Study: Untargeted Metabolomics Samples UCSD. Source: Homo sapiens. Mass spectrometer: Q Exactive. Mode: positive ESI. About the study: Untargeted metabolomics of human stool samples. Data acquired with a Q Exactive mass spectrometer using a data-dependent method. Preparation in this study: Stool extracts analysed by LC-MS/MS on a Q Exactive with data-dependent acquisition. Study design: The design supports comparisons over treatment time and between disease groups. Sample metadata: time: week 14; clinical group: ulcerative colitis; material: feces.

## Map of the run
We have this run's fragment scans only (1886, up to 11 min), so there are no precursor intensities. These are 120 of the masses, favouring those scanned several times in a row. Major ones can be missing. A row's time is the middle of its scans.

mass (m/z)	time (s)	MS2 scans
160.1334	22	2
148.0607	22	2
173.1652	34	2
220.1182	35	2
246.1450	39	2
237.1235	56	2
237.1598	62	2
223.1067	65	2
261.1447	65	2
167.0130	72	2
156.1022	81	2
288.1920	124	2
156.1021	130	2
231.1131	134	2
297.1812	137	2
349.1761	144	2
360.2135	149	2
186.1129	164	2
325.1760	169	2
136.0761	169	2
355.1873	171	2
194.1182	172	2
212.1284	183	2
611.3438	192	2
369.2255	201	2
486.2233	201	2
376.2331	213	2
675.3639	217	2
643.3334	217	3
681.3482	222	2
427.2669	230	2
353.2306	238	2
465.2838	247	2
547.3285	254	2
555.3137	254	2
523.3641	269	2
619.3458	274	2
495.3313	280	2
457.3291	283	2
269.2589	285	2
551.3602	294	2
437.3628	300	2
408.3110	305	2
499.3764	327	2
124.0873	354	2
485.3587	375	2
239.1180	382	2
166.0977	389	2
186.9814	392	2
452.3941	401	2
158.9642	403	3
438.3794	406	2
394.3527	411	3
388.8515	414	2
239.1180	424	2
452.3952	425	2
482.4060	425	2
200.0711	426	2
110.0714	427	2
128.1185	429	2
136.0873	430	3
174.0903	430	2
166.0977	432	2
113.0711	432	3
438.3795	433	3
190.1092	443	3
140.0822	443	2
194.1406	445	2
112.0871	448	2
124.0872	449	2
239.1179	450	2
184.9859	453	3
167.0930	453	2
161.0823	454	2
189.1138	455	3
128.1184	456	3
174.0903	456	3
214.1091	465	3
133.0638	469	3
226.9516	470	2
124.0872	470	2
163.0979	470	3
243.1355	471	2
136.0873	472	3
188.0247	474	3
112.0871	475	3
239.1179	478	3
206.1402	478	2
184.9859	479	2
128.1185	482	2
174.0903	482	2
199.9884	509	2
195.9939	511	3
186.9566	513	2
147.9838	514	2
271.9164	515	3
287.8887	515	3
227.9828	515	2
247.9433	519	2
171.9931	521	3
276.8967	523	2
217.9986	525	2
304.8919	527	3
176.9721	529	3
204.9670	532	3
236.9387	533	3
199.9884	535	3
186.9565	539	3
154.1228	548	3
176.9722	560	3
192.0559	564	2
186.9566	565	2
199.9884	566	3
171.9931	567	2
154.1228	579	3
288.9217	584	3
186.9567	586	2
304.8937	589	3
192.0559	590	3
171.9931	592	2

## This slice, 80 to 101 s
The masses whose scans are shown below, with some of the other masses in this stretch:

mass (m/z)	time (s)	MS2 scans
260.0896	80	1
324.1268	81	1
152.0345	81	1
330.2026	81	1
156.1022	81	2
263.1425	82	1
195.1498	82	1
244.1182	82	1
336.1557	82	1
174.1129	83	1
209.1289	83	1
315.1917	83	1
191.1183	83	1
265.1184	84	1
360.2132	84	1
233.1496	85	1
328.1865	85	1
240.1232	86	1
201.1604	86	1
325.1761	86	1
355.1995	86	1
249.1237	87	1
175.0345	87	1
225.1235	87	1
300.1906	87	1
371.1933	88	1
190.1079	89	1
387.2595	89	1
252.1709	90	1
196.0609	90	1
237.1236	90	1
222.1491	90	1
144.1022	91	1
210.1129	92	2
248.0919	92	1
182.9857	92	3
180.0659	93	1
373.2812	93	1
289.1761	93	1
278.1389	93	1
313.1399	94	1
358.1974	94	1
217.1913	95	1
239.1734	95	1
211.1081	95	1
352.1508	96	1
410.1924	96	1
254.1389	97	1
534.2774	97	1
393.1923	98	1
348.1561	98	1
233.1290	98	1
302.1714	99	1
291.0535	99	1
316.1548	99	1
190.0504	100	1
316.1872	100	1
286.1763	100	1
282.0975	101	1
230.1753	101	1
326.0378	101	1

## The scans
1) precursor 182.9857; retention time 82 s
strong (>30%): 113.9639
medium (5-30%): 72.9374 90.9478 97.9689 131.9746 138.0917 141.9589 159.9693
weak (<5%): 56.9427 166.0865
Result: Reads as inorganic or metal-containing ion. (p = 0.80)

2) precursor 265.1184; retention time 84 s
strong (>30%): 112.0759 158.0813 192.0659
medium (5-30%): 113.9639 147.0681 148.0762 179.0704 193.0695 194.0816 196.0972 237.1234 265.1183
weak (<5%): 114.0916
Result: Composition C13H17N2O4+; not identified further. (p = 0.99).
Annotated peaks:
  m/z 112.0759 C6H10NO+
  m/z 114.0916 C6H12NO+
  m/z 148.0762 C9H10NO+
  m/z 158.0813 C7H12NO3+
  m/z 179.0704 C10H11O3+ (C3H6N2O lost)
  m/z 192.0659 C10H10NO3+ (C3H7NO lost)
  m/z 194.0816 C10H12NO3+ (C3H5NO lost)
  m/z 196.0972 C10H14NO3+ (C3H3NO lost)
  m/z 237.1234 C12H17N2O3+ (CO lost)
  m/z 265.1183 precursor

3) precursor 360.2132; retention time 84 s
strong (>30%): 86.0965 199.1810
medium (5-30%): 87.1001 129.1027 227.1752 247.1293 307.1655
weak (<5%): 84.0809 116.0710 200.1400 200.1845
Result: Ion C16H30N3O6+, likely [M+H]+ of C16H29N3O6; structure open. (p = 0.97).
Annotated peaks:
  m/z 84.0809 C5H10N+
  m/z 86.0965 C5H12N+
  m/z 116.0710 C5H10NO2+
  m/z 129.1027 C6H13N2O+
  m/z 199.1810 C11H23N2O+
  m/z 200.1400 C9H18N3O2+
  m/z 227.1752 C12H23N2O2+
  m/z 247.1293 C10H19N2O5+
  m/z 307.1655 C16H23N2O4+ (2 H2O + NH3 lost)
Possible structures for C16H29N3O6 [M+H]+ (probability):
  Ile-Ile-Asp, CCC(C)C(N)C(=O)NC(C(=O)NC(CC(=O)O)C(=O)O)C(C)CC, p=0.11
  Ile-Leu-Asp, CCC(C)C(N)C(=O)NC(CC(C)C)C(=O)NC(CC(=O)O)C(=O)O, p=0.09
  Leu-Ile-Asp, CCC(C)C(NC(=O)C(N)CC(C)C)C(=O)NC(CC(=O)O)C(=O)O, p=0.08
  Leu-Leu-Asp, CC(C)CC(N)C(=O)NC(CC(C)C)C(=O)NC(CC(=O)O)C(=O)O, p=0.06
  other, p=0.66

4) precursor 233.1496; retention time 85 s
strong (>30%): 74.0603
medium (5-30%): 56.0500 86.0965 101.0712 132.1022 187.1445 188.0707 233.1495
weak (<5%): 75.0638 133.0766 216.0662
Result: Ion C10H21N2O4+, likely [M+H]+ of C10H20N2O4; structure open. (p = 0.97).
Annotated peaks:
  m/z 56.0500 C3H6N+
  m/z 74.0603 C3H8NO+
  m/z 86.0965 C5H12N+
  m/z 101.0712 C4H9N2O+
  m/z 132.1022 C6H14NO2+
  m/z 133.0766 C8H9N2+
  m/z 187.1445 C9H19N2O2+ (CH2O2 lost)
  m/z 233.1495 precursor

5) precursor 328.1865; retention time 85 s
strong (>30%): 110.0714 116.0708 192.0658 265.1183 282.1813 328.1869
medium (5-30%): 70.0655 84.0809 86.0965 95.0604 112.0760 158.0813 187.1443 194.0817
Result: Best ion formula, uncertain: C15H26N3O5+. (p = 0.57).
Annotated peaks:
  m/z 70.0655 C4H8N+
  m/z 84.0809 C5H10N+
  m/z 86.0965 C5H12N+
  m/z 95.0604 C5H7N2+
  m/z 110.0714 C5H8N3+
  m/z 112.0760 C6H10NO+
  m/z 116.0708 C5H10NO2+
  m/z 158.0813 C7H12NO3+
  m/z 187.1443 C9H19N2O2+
  m/z 194.0817 C10H12NO3+
  m/z 265.1183 C13H17N2O4+
  m/z 282.1813 C14H24N3O3+ (CH2O2 lost)
  m/z 328.1869 precursor

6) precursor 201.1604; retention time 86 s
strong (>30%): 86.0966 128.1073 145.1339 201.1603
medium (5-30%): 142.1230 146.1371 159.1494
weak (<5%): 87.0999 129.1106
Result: C10H20N2O2, [M+H]+, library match (level 2). SMILES CCC(=O)NCCCCCNC(C)=O.
Annotated peaks:
  m/z 86.0966 C5H12N+
  m/z 128.1073 C7H14NO+ (C3H7NO lost)
  m/z 142.1230 C8H16NO+ (C2H5NO lost)
  m/z 145.1339 C7H17N2O+ (C3H4O lost)
  m/z 159.1494 C8H19N2O+ (C2H2O lost)
  m/z 201.1603 precursor

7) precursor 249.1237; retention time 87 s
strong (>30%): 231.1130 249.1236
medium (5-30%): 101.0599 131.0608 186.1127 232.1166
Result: Best ion formula, uncertain: C13H17N2O3+. (p = 0.81).
Annotated peaks:
  m/z 101.0599 C5H9O2+
  m/z 131.0608 C8H7N2+
  m/z 231.1130 C13H15N2O2+ (H2O lost)
  m/z 249.1236 precursor

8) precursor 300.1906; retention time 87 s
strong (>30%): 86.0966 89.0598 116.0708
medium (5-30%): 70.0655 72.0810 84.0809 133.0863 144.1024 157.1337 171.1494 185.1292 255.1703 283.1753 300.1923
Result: Ion C14H26N3O4+, likely [M+H]+ of C14H25N3O4; structure open. (p = 0.92). Class: Carboxylic acids and derivatives.
Annotated peaks:
  m/z 70.0655 C4H8N+
  m/z 72.0810 C4H10N+
  m/z 84.0809 C5H10N+
  m/z 86.0966 C5H12N+
  m/z 116.0708 C5H10NO2+
  m/z 144.1024 C7H14NO2+
  m/z 157.1337 C8H17N2O+
  m/z 171.1494 C9H19N2O+
  m/z 185.1292 C9H17N2O2+
  m/z 255.1703 C13H23N2O3+ (CH3NO lost)
  m/z 300.1923 precursor
Possible structures for C14H25N3O4 [M+H]+ (probability):
  Ala-Ile-Pro, CCC(C)C(NC(=O)C(C)N)C(=O)N1CCCC1C(=O)O, p=0.50
  Ala-Leu-Pro, CC(C)CC(NC(=O)C(C)N)C(=O)N1CCCC1C(=O)O, p=0.04
  Leu-Ala-Pro, CC(C)CC(N)C(=O)NC(C)C(=O)N1CCCC1C(=O)O, p=0.03
  other, p=0.43

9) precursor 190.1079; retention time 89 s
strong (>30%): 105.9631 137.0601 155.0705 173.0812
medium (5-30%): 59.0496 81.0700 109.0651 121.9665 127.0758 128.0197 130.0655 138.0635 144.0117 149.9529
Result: Ion C8H16NO4+, likely [M+NH4]+ of C8H12O4; structure open. (p = 0.92).
Annotated peaks:
  m/z 59.0496 C3H7O+
  m/z 81.0700 C6H9+
  m/z 109.0651 C7H9O+
  m/z 127.0758 C7H11O2+ (CH5NO2 lost)
  m/z 137.0601 C8H9O2+ (2 H2O + NH3 lost)
  m/z 155.0705 C8H11O3+ (H2O + NH3 lost)
  m/z 173.0812 C8H13O4+ (NH3 lost)

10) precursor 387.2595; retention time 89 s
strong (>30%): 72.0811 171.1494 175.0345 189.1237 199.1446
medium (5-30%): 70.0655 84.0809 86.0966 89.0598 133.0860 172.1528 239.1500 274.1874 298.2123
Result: Ion C18H35N4O5+, likely [M+H]+ of C18H34N4O5; structure open. (p = 0.95). Class: Polypeptides.
Annotated peaks:
  m/z 70.0655 C4H8N+
  m/z 72.0811 C4H10N+
  m/z 84.0809 C5H10N+
  m/z 86.0966 C5H12N+
  m/z 171.1494 C9H19N2O+
  m/z 175.0345 C5H7N2O5+
  m/z 189.1237 C8H17N2O3+
  m/z 199.1446 C10H19N2O2+
  m/z 239.1500 C11H19N4O2+
  m/z 298.2123 C15H28N3O3+ (C3H7NO2 lost)
Possible structures for C18H34N4O5 [M+H]+ (probability):
  CC(NC(=O)C(NC(=O)C(NC(=O)C(N)C(C)C)C(C)C)C(C)C)C(=O)O (in silico), p=0.14
  other, p=0.86

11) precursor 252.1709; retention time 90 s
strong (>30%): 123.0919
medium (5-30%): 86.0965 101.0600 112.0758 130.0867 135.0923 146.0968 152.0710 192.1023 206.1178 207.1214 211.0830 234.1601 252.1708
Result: Best ion formula, uncertain: C13H22N3O2+. (p = 0.84).
Annotated peaks:
  m/z 86.0965 C5H12N+
  m/z 101.0600 C5H9O2+
  m/z 112.0758 C6H10NO+
  m/z 123.0919 C7H11N2+
  m/z 130.0867 C6H12NO2+
  m/z 135.0923 C8H11N2+
  m/z 146.0968 C10H12N+
  m/z 152.0710 C8H10NO2+
  m/z 192.1023 C11H14NO2+ (C2H8N2 lost)
  m/z 206.1178 C12H16NO2+ (CH6N2 lost)
  m/z 234.1601 C13H20N3O+ (H2O lost)
  m/z 252.1708 precursor

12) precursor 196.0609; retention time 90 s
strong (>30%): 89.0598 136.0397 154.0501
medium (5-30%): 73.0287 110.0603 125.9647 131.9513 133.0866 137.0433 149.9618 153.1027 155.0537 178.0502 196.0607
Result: Ion C9H10NO4+, likely [M+H]+ of C9H9NO4; structure open. (p = 0.97).
Annotated peaks:
  m/z 73.0287 C3H5O2+
  m/z 110.0603 C6H8NO+ (C3H2O3 lost)
  m/z 136.0397 C7H6NO2+ (C2H4O2 lost)
  m/z 154.0501 C7H8NO3+ (C2H2O lost)
  m/z 178.0502 C9H8NO3+ (H2O lost)
  m/z 196.0607 precursor

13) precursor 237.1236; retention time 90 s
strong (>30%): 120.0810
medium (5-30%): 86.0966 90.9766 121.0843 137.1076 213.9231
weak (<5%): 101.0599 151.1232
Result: Ion C12H17N2O3+, likely [M+H]+ of C12H16N2O3; structure open. (p = 0.95). Class: Carboxylic acids and derivatives.
Annotated peaks:
  m/z 86.0966 C5H12N+
  m/z 101.0599 C5H9O2+
  m/z 120.0810 C8H10N+
  m/z 137.1076 C8H13N2+
  m/z 151.1232 C9H15N2+ (C3H2O3 lost)

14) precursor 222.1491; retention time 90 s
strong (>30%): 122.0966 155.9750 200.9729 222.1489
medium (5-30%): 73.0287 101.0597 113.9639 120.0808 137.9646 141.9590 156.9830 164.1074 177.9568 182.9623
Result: Composition C13H20NO2+; not identified further.

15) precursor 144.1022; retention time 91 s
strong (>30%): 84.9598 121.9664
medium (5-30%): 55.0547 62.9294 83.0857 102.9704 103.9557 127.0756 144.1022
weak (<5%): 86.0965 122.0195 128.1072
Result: Best ion formula, uncertain: C7H14NO2+. Much of the strong signal is not assigned to this ion.

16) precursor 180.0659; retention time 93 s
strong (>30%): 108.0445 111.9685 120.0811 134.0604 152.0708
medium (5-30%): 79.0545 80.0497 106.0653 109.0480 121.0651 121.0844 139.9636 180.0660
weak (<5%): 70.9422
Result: Composition C9H10NO3+; not identified further. (p = 0.99).
Annotated peaks:
  m/z 79.0545 C6H7+
  m/z 80.0497 C5H6N+
  m/z 106.0653 C7H8N+ (C2H2O3 lost)
  m/z 108.0445 C6H6NO+ (C3H4O2 lost)
  m/z 121.0651 C8H9O+ (CHNO2 lost)
  m/z 134.0604 C8H8NO+ (CH2O2 lost)
  m/z 152.0708 C8H10NO2+ (CO lost)
  m/z 180.0660 precursor
Possible structures (probability):
  2-[2-formyl-5-(hydroxymethyl)pyrrol-1-yl]propanoic acid, CC(C(=O)O)n1c(C=O)ccc1CO as [M+H-H2O]+ (in silico), p=0.12
  CC1C(=O)OCc2ccc(C=O)n21 as [M+H]+, p=0.08
  other, p=0.80

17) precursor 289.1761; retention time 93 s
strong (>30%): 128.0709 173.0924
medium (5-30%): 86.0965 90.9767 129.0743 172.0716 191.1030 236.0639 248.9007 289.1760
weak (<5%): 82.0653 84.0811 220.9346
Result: Ion C13H25N2O5+, likely [M+H]+ of C13H24N2O5; structure open. (p = 0.95). Class: Carboxylic acids and derivatives.
Annotated peaks:
  m/z 82.0653 C5H8N+
  m/z 84.0811 C5H10N+
  m/z 86.0965 C5H12N+
  m/z 128.0709 C6H10NO2+
  m/z 173.0924 C7H13N2O3+
  m/z 191.1030 C7H15N2O4+ (C6H10O lost)
  m/z 289.1760 precursor

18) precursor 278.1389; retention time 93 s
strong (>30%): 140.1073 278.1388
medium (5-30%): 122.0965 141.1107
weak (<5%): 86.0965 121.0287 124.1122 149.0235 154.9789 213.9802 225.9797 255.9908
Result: Ion C15H20NO4+, likely [M+H]+ of C15H19NO4; structure open. (p = 0.95). Class: Benzene and substituted derivatives.
Annotated peaks:
  m/z 86.0965 C5H12N+
  m/z 121.0287 C7H5O2+
  m/z 122.0965 C8H12N+
  m/z 124.1122 C8H14N+
  m/z 140.1073 C8H14NO+
  m/z 149.0235 C8H5O3+
  m/z 278.1388 precursor

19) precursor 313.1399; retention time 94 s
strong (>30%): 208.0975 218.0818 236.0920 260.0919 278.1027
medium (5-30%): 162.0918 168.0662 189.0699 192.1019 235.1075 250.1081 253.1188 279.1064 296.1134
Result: Ion C14H21N2O6+, likely [M+H]+ of C14H20N2O6; structure open. (p = 0.83).
Annotated peaks:
  m/z 162.0918 C10H12NO+
  m/z 168.0662 C8H10NO3+
  m/z 192.1019 C11H14NO2+
  m/z 208.0975 C11H14NO3+
  m/z 218.0818 C12H12NO3+
  m/z 235.1075 C12H15N2O3+ (C2H6O3 lost)
  m/z 236.0920 C12H14NO4+ (C2H7NO2 lost)
  m/z 250.1081 C13H16NO4+ (CH5NO2 lost)
  m/z 253.1188 C12H17N2O4+ (C2H4O2 lost)
  m/z 260.0919 C14H14NO4+ (2 H2O + NH3 lost)
  m/z 278.1027 C14H16NO5+ (H2O + NH3 lost)
  m/z 296.1134 C14H18NO6+ (NH3 lost)

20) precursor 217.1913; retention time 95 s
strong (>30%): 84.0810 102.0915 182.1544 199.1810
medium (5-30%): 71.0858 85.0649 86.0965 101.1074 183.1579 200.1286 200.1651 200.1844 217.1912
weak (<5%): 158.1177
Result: Ion C11H25N2O2+, likely [M+H]+ of C11H24N2O2; structure open. (p = 0.94).
Annotated peaks:
  m/z 71.0858 C5H11+
  m/z 84.0810 C5H10N+
  m/z 85.0649 C5H9O+
  m/z 86.0965 C5H12N+
  m/z 101.1074 C5H13N2+
  m/z 102.0915 C5H12NO+
  m/z 158.1177 C8H16NO2+ (C3H9N lost)
  m/z 182.1544 C11H20NO+ (H2O + NH3 lost)
  m/z 199.1810 C11H23N2O+ (H2O lost)
  m/z 200.1651 C11H22NO2+ (NH3 lost)
  m/z 217.1912 precursor

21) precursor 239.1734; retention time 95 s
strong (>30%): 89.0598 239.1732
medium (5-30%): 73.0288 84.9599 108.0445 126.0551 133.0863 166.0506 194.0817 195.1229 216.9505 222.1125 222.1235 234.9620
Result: Appears at about the same time as scan 20, and together they fit one molecule, C11H24N2O2, as [M+H]+ there and [M+Na]+ here. So this ion is probably C11H24N2NaO2+.
Annotated peaks:
  m/z 73.0288 C3H5O2+
  m/z 239.1732 precursor

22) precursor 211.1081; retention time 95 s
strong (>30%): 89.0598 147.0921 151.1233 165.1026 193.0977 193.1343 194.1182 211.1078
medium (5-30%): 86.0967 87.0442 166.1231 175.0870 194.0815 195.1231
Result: Best ion formula, uncertain: C10H15N2O3+. (p = 0.78).
Annotated peaks:
  m/z 86.0967 C5H12N+
  m/z 87.0442 C4H7O2+
  m/z 89.0598 C4H9O2+
  m/z 147.0921 C9H11N2+ (CH2O2 + H2O lost)
  m/z 165.1026 C9H13N2O+ (CH2O2 lost)
  m/z 175.0870 C10H11N2O+ (2 H2O lost)
  m/z 193.0977 C10H13N2O2+ (H2O lost)
  m/z 194.0815 C10H12NO3+ (NH3 lost)
  m/z 211.1078 precursor

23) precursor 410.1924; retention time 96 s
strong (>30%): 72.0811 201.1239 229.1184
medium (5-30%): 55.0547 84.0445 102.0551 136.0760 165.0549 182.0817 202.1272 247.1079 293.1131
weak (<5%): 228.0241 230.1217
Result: Ion C19H28N3O7+, likely [M+H]+ of C19H27N3O7; structure open. (p = 1.00). Class: Polypeptides.
Annotated peaks:
  m/z 55.0547 C4H7+
  m/z 72.0811 C4H10N+
  m/z 84.0445 C4H6NO+
  m/z 102.0551 C4H8NO2+
  m/z 136.0760 C8H10NO+
  m/z 165.0549 C9H9O3+
  m/z 182.0817 C9H12NO3+
  m/z 201.1239 C9H17N2O3+
  m/z 229.1184 C10H17N2O4+
  m/z 247.1079 C13H15N2O3+
  m/z 293.1131 C14H17N2O5+
Possible structures for C19H27N3O7 [M+H]+ (probability):
  Val-Glu-Tyr, CC(C)C(N)C(=O)NC(CCC(=O)O)C(=O)NC(Cc1ccc(O)cc1)C(=O)O, p=0.44
  Glu-Val-Tyr, CC(C)C(NC(=O)C(N)CCC(=O)O)C(=O)NC(Cc1ccc(O)cc1)C(=O)O, p=0.05
  other, p=0.51

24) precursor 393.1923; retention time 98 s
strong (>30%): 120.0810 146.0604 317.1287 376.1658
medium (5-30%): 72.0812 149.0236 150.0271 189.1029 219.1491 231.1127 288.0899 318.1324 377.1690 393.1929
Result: Best ion formula, uncertain: C22H25N4O3+. (p = 0.74).
Annotated peaks:
  m/z 72.0812 C4H10N+
  m/z 120.0810 C8H10N+
  m/z 146.0604 C9H8NO+
  m/z 149.0236 C8H5O3+
  m/z 189.1029 C11H13N2O+
  m/z 219.1491 C13H19N2O+
  m/z 231.1127 C13H15N2O2+
  m/z 288.0899 C18H12N2O2+•
  m/z 317.1287 C20H17N2O2+ (C2H8N2O lost)
  m/z 376.1658 C22H22N3O3+ (NH3 lost)
  m/z 393.1929 precursor
Possible structures for C22H21N3O3 [M+NH4]+ (probability):
  COc1ccc2[nH]c(C=C3C(=O)Nc4ccccc43)c(CCNC(C)=O)c2c1 (in silico), p=0.17
  other, p=0.83

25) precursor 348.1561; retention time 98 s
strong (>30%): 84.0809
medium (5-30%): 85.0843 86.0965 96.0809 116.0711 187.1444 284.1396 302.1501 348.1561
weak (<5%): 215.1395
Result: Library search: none. Candidate ion formulas, none certain: C17H22N3O5+ 0.86. If right, neutral C17H21N3O5, [M+H]+. If C17H22N3O5+: fragments: 302.1501 C16H20N3O3+, 284.1396 C16H18N3O2+, 116.0711 C5H10NO2+, 96.0809 C6H10N+, 86.0965 C5H12N+, 84.0809 C5H10N+. Precursor loses CH2O2 to 302.1501.

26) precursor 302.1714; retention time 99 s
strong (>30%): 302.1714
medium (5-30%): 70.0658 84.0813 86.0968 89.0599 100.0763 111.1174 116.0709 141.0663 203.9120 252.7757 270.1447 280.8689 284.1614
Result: Ion C13H24N3O5+, likely [M+H]+ of C13H23N3O5; structure open. (p = 0.85).
Annotated peaks:
  m/z 70.0658 C4H8N+
  m/z 84.0813 C5H10N+
  m/z 86.0968 C5H12N+
  m/z 89.0599 C4H9O2+
  m/z 100.0763 C5H10NO+
  m/z 111.1174 C8H15+
  m/z 116.0709 C5H10NO2+
  m/z 141.0663 C6H9N2O2+
  m/z 270.1447 C12H20N3O4+ (CH4O lost)
  m/z 284.1614 C13H22N3O4+ (H2O lost)
  m/z 302.1714 precursor
Possible structures for C13H23N3O5 [M+H]+ (probability):
  COC(=O)N1CC(O)C(N2CCCCC2)CN1C(=O)OC, p=0.16
  other, p=0.84

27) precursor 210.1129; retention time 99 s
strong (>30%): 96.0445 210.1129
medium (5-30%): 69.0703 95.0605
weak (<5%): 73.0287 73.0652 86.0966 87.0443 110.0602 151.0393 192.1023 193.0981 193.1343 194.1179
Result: Composition C11H16NO3+; not identified further. (p = 0.99).
Annotated peaks:
  m/z 69.0703 C5H9+
  m/z 73.0287 C3H5O2+
  m/z 73.0652 C4H9O+
  m/z 86.0966 C5H12N+
  m/z 87.0443 C4H7O2+
  m/z 96.0445 C5H6NO+
  m/z 110.0602 C6H8NO+
  m/z 151.0393 C8H7O3+ (C3H9N lost)
  m/z 192.1023 C11H14NO2+ (H2O lost)
  m/z 210.1129 precursor
Possible structures for C11H15NO3 [M+H]+ (probability):
  6-(4-oxo-1-pyridinyl)hexanoic acid, O=C(O)CCCCCn1ccc(=O)cc1, p=0.10
  6-pyridin-3-yloxyhexanoic acid, O=C(O)CCCCCOc1cccnc1, p=0.07
  other, p=0.83

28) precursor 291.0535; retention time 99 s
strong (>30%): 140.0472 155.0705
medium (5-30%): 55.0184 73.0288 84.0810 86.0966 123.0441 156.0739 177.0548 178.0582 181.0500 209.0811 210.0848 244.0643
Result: Ion C11H15O7S+, likely [M+H]+ of C11H14O7S; structure open. (p = 0.95).
Annotated peaks:
  m/z 55.0184 C3H3O+
  m/z 73.0288 C3H5O2+
  m/z 123.0441 C7H7O2+
  m/z 140.0472 C7H8O3+•
  m/z 155.0705 C8H11O3+
  m/z 177.0548 C10H9O3+
  m/z 181.0500 C9H9O4+
  m/z 209.0811 C11H13O4+ (H2O3S lost)
Possible structures for C11H14O7S [M+H]+ (probability):
  COc1cc(C(=O)CCS(=O)(=O)O)cc(OC)c1O (in silico), p=0.22
  other, p=0.78

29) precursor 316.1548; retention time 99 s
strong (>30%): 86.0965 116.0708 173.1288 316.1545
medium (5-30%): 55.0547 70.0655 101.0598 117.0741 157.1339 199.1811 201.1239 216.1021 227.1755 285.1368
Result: Composition C18H22NO4+; not identified further. A better scan would help confirm this. (p = 0.96).
Annotated peaks:
  m/z 55.0547 C4H7+
  m/z 70.0655 C4H8N+
  m/z 86.0965 C5H12N+
  m/z 101.0598 C5H9O2+
  m/z 116.0708 C5H10NO2+
  m/z 216.1021 C13H14NO2+
  m/z 316.1545 precursor

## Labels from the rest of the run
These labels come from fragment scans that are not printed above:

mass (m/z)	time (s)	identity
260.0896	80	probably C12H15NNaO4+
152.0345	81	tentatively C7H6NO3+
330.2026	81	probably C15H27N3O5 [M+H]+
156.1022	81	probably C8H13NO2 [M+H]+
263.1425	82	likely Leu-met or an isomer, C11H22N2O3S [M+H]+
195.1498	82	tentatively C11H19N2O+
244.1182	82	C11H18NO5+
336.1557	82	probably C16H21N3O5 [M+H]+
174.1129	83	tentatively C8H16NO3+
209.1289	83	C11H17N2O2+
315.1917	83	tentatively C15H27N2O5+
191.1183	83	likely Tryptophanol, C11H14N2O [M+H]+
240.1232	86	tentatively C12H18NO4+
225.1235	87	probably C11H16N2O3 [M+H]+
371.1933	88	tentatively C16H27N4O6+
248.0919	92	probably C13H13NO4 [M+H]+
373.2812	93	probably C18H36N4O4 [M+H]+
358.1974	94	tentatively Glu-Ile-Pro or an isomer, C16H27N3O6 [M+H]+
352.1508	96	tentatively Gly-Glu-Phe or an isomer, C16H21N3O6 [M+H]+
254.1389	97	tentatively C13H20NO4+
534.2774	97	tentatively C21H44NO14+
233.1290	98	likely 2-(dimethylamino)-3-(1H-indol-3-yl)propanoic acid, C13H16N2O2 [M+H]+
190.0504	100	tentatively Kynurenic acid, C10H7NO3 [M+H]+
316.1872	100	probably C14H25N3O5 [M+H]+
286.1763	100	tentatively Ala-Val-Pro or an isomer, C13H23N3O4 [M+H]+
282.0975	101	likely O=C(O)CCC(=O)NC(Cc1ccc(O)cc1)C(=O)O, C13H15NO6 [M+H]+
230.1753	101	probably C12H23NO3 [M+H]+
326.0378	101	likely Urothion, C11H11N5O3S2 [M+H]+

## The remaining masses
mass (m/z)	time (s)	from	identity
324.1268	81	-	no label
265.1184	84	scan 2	C13H17N2O4+
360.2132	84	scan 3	probably C16H29N3O6 [M+H]+
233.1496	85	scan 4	probably C10H20N2O4 [M+H]+
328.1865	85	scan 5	tentatively C15H26N3O5+
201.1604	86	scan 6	putatively CCC(=O)NCCCCCNC(C)=O, C10H20N2O2 [M+H]+
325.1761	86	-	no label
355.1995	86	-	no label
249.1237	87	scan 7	tentatively C13H17N2O3+
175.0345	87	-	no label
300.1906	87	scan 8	probably C14H25N3O4 [M+H]+
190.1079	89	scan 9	probably C8H12O4 [M+NH4]+
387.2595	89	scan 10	probably C18H34N4O5 [M+H]+
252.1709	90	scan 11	tentatively C13H22N3O2+
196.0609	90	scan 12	probably C9H9NO4 [M+H]+
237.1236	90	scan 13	probably C12H16N2O3 [M+H]+
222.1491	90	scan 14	probably C13H20NO2+
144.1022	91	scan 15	tentatively C7H14NO2+ (the spectrum may be mixed)
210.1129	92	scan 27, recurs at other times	C11H16NO3+ (perhaps background, or a peak's tail)
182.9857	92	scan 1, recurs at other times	probably an inorganic or metal-containing ion (perhaps background, or a peak's tail)
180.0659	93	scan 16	C9H10NO3+
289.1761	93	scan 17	probably C13H24N2O5 [M+H]+
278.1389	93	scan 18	probably C15H19NO4 [M+H]+
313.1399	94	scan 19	probably C14H20N2O6 [M+H]+
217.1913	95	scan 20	probably C11H24N2O2 [M+H]+
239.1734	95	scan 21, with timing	probably [M+Na]+ of the molecule that gives 217.1913 (C11H24N2O2)
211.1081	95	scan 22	tentatively C10H15N2O3+
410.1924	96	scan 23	probably C19H27N3O7 [M+H]+
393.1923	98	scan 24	tentatively C22H25N4O3+
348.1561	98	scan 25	no label
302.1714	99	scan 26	probably C13H23N3O5 [M+H]+
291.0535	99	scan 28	probably C11H14O7S [M+H]+
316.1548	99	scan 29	probably C18H22NO4+

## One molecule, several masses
- At 95 s, 2 masses probably come from one molecule, C11H24N2O2: 217.1913 [M+H]+ and 239.1734 [M+Na]+.